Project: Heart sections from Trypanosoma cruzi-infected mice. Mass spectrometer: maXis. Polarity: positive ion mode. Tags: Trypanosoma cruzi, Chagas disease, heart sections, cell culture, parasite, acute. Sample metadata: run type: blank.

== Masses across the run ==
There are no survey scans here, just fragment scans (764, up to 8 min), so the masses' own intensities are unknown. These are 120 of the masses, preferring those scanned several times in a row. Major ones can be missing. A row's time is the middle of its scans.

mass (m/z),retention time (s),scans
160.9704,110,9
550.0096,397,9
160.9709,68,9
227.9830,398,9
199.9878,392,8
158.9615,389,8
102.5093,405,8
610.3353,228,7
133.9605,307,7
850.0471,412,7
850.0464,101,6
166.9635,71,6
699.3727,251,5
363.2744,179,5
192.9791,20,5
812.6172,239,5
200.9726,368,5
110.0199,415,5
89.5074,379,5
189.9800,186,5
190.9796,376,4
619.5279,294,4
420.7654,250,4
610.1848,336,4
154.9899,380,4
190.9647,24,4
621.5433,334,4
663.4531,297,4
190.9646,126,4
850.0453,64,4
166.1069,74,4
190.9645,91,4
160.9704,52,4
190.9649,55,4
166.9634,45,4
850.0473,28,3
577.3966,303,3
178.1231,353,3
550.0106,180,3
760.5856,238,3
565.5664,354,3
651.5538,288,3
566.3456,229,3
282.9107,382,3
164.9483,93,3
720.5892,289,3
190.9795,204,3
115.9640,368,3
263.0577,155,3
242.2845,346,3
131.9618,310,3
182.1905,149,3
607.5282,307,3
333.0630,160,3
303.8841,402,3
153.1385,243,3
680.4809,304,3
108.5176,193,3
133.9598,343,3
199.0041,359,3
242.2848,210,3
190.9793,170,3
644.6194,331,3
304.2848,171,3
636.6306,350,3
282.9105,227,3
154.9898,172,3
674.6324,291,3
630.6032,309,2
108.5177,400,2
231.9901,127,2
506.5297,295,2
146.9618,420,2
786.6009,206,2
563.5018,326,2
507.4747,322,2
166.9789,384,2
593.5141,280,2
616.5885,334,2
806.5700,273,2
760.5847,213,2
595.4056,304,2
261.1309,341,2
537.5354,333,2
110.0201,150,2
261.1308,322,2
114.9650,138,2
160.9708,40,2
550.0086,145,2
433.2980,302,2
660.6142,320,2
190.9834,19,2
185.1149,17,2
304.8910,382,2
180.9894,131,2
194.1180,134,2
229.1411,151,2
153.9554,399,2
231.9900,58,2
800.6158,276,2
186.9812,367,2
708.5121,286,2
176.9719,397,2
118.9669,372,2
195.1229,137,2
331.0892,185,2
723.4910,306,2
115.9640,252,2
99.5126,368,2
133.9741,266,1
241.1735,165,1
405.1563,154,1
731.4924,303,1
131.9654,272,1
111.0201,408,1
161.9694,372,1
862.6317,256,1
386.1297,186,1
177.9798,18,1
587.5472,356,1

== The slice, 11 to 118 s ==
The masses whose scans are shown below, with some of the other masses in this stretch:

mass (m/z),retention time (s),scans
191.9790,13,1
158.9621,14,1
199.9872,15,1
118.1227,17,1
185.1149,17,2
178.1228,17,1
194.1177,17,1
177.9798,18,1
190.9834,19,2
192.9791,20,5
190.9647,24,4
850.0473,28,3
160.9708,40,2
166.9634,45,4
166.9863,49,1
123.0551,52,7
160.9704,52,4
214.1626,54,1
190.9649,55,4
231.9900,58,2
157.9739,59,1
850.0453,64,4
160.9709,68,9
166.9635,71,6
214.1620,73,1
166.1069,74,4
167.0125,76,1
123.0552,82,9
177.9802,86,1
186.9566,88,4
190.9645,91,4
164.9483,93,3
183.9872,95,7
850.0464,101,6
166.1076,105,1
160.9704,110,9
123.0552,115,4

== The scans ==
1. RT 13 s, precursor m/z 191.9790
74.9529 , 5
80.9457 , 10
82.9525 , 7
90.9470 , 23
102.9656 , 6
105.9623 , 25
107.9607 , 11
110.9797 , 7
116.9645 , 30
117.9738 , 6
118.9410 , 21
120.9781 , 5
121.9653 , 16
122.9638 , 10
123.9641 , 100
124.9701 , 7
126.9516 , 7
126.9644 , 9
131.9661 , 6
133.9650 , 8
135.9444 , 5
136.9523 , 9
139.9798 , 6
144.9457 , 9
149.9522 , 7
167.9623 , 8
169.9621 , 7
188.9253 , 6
Formula candidates: C5H6NO3S2+ 0.36.

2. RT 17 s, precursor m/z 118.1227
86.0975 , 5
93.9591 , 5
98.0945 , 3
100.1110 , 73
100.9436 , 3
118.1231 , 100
Likely formula C6H15NO ([M+H]+, ion C6H16NO+).
Annotated peaks:
  118.1231: C6H16NO+ precursor
  100.1110: C6H14N+ (H2O lost)
  86.0975: C5H12N+ (CH4O lost)
Structure candidates for C6H15NO [M+H]+, most likely first:
  0.37 N,N-Diethylethanolamine, CCN(CC)CCO
  0.03 2,2-dimethyl-1-(methylamino)propan-1-ol, CNC(O)C(C)(C)C
  0.03 6-aminohexan-2-ol, CC(O)CCCCN
  0.57 something else

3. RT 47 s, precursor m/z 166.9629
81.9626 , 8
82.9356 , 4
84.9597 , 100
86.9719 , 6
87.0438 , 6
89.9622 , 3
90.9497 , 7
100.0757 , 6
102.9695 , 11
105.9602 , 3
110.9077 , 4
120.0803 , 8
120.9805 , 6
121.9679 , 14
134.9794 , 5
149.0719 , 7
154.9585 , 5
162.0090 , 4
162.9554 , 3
Likely inorganic or metal-containing ion.

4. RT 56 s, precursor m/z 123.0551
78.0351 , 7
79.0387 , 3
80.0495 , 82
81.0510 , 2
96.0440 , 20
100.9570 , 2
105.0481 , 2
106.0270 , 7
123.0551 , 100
Ion formula C6H7N2O+; adduct and structure open. Class: Pyridines and derivatives.
Annotated peaks:
  123.0551: C6H7N2O+ precursor
  106.0270: C6H4NO+ (NH3 lost)
  96.0440: C5H6NO+ (HCN lost)
  80.0495: C5H6N+ (HNCO lost)
  78.0351: C5H4N+ (CH3NO lost)

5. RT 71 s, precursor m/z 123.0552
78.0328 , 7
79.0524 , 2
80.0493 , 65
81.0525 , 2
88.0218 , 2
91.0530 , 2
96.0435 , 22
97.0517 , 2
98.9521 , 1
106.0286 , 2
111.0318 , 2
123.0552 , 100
Best structure, with high confidence: Nicotinamide, NC(=O)c1cccnc1 (C6H6N2O, [M+H]+). Class: Pyridines and derivatives.
Annotated peaks:
  123.0552: C6H7N2O+ precursor
  96.0435: C5H6NO+ (HCN lost)
  80.0493: C5H6N+ (HNCO lost)
  78.0328: C5H4N+ (CH3NO lost)
Structure candidates for C6H6N2O [M+H]+, most likely first:
  0.90 Nicotinamide, NC(=O)c1cccnc1
  0.10 something else

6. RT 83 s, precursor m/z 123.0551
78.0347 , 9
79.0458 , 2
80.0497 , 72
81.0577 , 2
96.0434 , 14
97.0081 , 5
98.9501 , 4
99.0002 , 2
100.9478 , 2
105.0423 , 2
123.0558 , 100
[M+H]+ of Nicotinamide (C6H6N2O); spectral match. NC(=O)c1cccnc1 The isomer Isonicotinamide (NC(=O)c1ccncc1) fits about as well.
Annotated peaks:
  123.0558: C6H7N2O+ precursor
  96.0434: C5H6NO+ (HCN lost)
  80.0497: C5H6N+ (HNCO lost)
  78.0347: C5H4N+ (CH3NO lost)

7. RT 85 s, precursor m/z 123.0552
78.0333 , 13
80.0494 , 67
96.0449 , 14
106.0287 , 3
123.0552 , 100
Best structure, with high confidence: Nicotinamide, NC(=O)c1cccnc1 (C6H6N2O, [M+H]+). Class: Pyridines and derivatives.
Annotated peaks:
  123.0552: C6H7N2O+ precursor
  106.0287: C6H4NO+ (NH3 lost)
  96.0449: C5H6NO+ (HCN lost)
  80.0494: C5H6N+ (HNCO lost)
  78.0333: C5H4N+ (CH3NO lost)
Structure candidates for C6H6N2O [M+H]+, most likely first:
  0.90 Nicotinamide, NC(=O)c1cccnc1
  0.10 something else

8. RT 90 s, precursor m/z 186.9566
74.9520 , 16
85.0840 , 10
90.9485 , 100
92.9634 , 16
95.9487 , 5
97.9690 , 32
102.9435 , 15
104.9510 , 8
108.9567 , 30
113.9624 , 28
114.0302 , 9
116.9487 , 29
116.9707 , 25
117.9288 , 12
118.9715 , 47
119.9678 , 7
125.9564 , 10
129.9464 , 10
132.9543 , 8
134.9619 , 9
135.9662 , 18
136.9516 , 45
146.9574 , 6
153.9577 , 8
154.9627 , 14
Likely inorganic or metal-containing ion. A better scan would help confirm this.

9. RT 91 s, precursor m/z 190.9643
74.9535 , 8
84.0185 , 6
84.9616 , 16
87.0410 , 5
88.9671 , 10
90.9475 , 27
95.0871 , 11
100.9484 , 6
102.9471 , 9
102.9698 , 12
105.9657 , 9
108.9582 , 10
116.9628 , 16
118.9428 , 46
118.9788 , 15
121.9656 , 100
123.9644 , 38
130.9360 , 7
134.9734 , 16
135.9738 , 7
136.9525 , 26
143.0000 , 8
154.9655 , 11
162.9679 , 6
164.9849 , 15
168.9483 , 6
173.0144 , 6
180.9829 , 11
Likely inorganic or metal-containing ion. A better scan would help confirm this.

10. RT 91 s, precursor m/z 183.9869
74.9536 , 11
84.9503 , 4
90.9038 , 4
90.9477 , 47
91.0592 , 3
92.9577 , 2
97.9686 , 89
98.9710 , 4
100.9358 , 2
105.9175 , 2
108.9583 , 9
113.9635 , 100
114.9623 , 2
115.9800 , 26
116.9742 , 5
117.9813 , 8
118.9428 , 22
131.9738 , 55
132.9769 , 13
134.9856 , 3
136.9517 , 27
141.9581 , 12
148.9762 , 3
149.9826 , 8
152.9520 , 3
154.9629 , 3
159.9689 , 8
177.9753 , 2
Likely inorganic or metal-containing ion.

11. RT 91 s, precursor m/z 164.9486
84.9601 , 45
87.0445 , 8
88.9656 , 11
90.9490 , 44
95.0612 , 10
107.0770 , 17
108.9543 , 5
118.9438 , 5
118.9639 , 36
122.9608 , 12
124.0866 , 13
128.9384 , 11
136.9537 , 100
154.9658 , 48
Likely inorganic or metal-containing ion.

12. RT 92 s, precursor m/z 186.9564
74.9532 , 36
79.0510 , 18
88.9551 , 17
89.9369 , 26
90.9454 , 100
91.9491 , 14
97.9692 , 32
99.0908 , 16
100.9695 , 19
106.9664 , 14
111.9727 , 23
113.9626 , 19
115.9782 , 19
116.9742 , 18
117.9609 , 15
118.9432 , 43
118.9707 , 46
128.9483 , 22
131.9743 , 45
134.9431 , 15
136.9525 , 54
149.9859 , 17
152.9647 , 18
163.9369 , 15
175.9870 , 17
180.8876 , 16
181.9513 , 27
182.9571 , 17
Likely inorganic or metal-containing ion. A better scan would help confirm this.

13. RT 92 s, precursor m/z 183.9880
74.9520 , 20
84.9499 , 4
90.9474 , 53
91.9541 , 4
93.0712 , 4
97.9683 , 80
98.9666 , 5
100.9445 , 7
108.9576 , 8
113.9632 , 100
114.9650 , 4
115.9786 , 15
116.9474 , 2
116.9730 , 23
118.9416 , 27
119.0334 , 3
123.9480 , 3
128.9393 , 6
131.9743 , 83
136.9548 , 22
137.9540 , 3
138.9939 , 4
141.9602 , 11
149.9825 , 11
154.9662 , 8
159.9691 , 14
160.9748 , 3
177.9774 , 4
Likely inorganic or metal-containing ion.

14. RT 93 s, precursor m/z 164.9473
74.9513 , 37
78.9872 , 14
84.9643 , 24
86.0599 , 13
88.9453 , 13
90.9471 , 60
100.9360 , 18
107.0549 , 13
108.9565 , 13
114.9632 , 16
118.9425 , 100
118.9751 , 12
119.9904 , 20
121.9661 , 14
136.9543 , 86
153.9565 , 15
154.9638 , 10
Likely inorganic or metal-containing ion.

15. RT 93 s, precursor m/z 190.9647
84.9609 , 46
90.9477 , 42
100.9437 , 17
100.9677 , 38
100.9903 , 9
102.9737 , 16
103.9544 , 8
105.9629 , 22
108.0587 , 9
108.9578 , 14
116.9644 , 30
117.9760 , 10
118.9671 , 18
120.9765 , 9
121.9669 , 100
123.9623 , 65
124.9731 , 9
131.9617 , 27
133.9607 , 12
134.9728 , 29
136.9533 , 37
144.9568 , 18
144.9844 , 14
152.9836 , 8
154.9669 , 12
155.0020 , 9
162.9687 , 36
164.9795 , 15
Likely inorganic or metal-containing ion. A better scan would help confirm this.

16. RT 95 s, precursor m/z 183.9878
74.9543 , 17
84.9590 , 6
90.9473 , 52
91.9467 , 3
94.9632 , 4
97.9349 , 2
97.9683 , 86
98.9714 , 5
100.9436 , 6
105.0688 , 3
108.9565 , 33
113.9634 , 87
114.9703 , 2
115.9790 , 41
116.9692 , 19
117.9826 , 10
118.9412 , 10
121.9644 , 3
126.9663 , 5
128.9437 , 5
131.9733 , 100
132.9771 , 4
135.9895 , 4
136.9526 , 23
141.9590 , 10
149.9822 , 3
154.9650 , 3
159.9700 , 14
Likely inorganic or metal-containing ion.

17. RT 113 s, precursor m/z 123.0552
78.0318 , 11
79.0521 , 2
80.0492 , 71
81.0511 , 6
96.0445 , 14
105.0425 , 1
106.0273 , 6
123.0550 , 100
Best structure, with high confidence: Nicotinamide, NC(=O)c1cccnc1 (C6H6N2O, [M+H]+). Class: Pyridines and derivatives.
Annotated peaks:
  123.0550: C6H7N2O+ precursor
  106.0273: C6H4NO+ (NH3 lost)
  96.0445: C5H6NO+ (HCN lost)
  80.0492: C5H6N+ (HNCO lost)
Structure candidates for C6H6N2O [M+H]+, most likely first:
  0.91 Nicotinamide, NC(=O)c1cccnc1
  0.09 something else

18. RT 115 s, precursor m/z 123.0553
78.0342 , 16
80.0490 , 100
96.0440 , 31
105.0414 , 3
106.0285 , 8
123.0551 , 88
Best structure, with high confidence: Nicotinamide, NC(=O)c1cccnc1 (C6H6N2O, [M+H]+). Class: Pyridines and derivatives.
Annotated peaks:
  123.0551: C6H7N2O+ precursor
  106.0285: C6H4NO+ (NH3 lost)
  96.0440: C5H6NO+ (HCN lost)
  80.0490: C5H6N+ (HNCO lost)
  78.0342: C5H4N+ (CH3NO lost)
Structure candidates for C6H6N2O [M+H]+, most likely first:
  0.91 Nicotinamide, NC(=O)c1cccnc1
  0.09 something else

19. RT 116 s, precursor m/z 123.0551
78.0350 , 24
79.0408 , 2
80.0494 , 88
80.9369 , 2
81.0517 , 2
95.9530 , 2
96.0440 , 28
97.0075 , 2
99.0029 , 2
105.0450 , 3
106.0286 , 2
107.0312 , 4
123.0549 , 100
Best structure, with high confidence: Nicotinamide, NC(=O)c1cccnc1 (C6H6N2O, [M+H]+). Class: Pyridines and derivatives.
Annotated peaks:
  123.0549: C6H7N2O+ precursor
  96.0440: C5H6NO+ (HCN lost)
  80.0494: C5H6N+ (HNCO lost)
  78.0350: C5H4N+ (CH3NO lost)
Structure candidates for C6H6N2O [M+H]+, most likely first:
  0.90 Nicotinamide, NC(=O)c1cccnc1
  0.10 something else

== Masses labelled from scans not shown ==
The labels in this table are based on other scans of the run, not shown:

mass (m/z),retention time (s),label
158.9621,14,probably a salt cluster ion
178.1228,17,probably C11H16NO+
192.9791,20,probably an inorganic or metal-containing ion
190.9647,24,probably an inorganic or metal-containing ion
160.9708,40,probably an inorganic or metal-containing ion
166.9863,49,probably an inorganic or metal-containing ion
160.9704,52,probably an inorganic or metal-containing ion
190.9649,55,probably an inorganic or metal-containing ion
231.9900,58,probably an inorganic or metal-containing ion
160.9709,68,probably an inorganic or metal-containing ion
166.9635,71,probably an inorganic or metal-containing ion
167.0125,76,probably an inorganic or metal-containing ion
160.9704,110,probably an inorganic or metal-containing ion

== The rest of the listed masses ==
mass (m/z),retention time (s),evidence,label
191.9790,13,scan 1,unassigned
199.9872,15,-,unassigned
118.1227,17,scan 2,probably C6H15NO [M+H]+
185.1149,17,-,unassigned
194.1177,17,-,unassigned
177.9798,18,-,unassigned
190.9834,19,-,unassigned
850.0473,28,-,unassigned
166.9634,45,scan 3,probably an inorganic or metal-containing ion
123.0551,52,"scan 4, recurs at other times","C6H7N2O+ (perhaps background, or a peak's tail)"
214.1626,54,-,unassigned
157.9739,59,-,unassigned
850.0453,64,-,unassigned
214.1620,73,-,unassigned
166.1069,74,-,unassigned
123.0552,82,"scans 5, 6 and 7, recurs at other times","Nicotinamide, C6H6N2O [M+H]+ (perhaps background, or a peak's tail)"
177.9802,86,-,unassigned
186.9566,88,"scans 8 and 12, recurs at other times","probably an inorganic or metal-containing ion (perhaps background, or a peak's tail)"
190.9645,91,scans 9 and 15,probably an inorganic or metal-containing ion
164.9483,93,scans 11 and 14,probably an inorganic or metal-containing ion
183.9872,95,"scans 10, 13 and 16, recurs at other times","probably an inorganic or metal-containing ion (perhaps background, or a peak's tail)"
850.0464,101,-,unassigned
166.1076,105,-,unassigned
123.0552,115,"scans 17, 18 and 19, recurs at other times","Nicotinamide, C6H6N2O [M+H]+ (perhaps background, or a peak's tail)"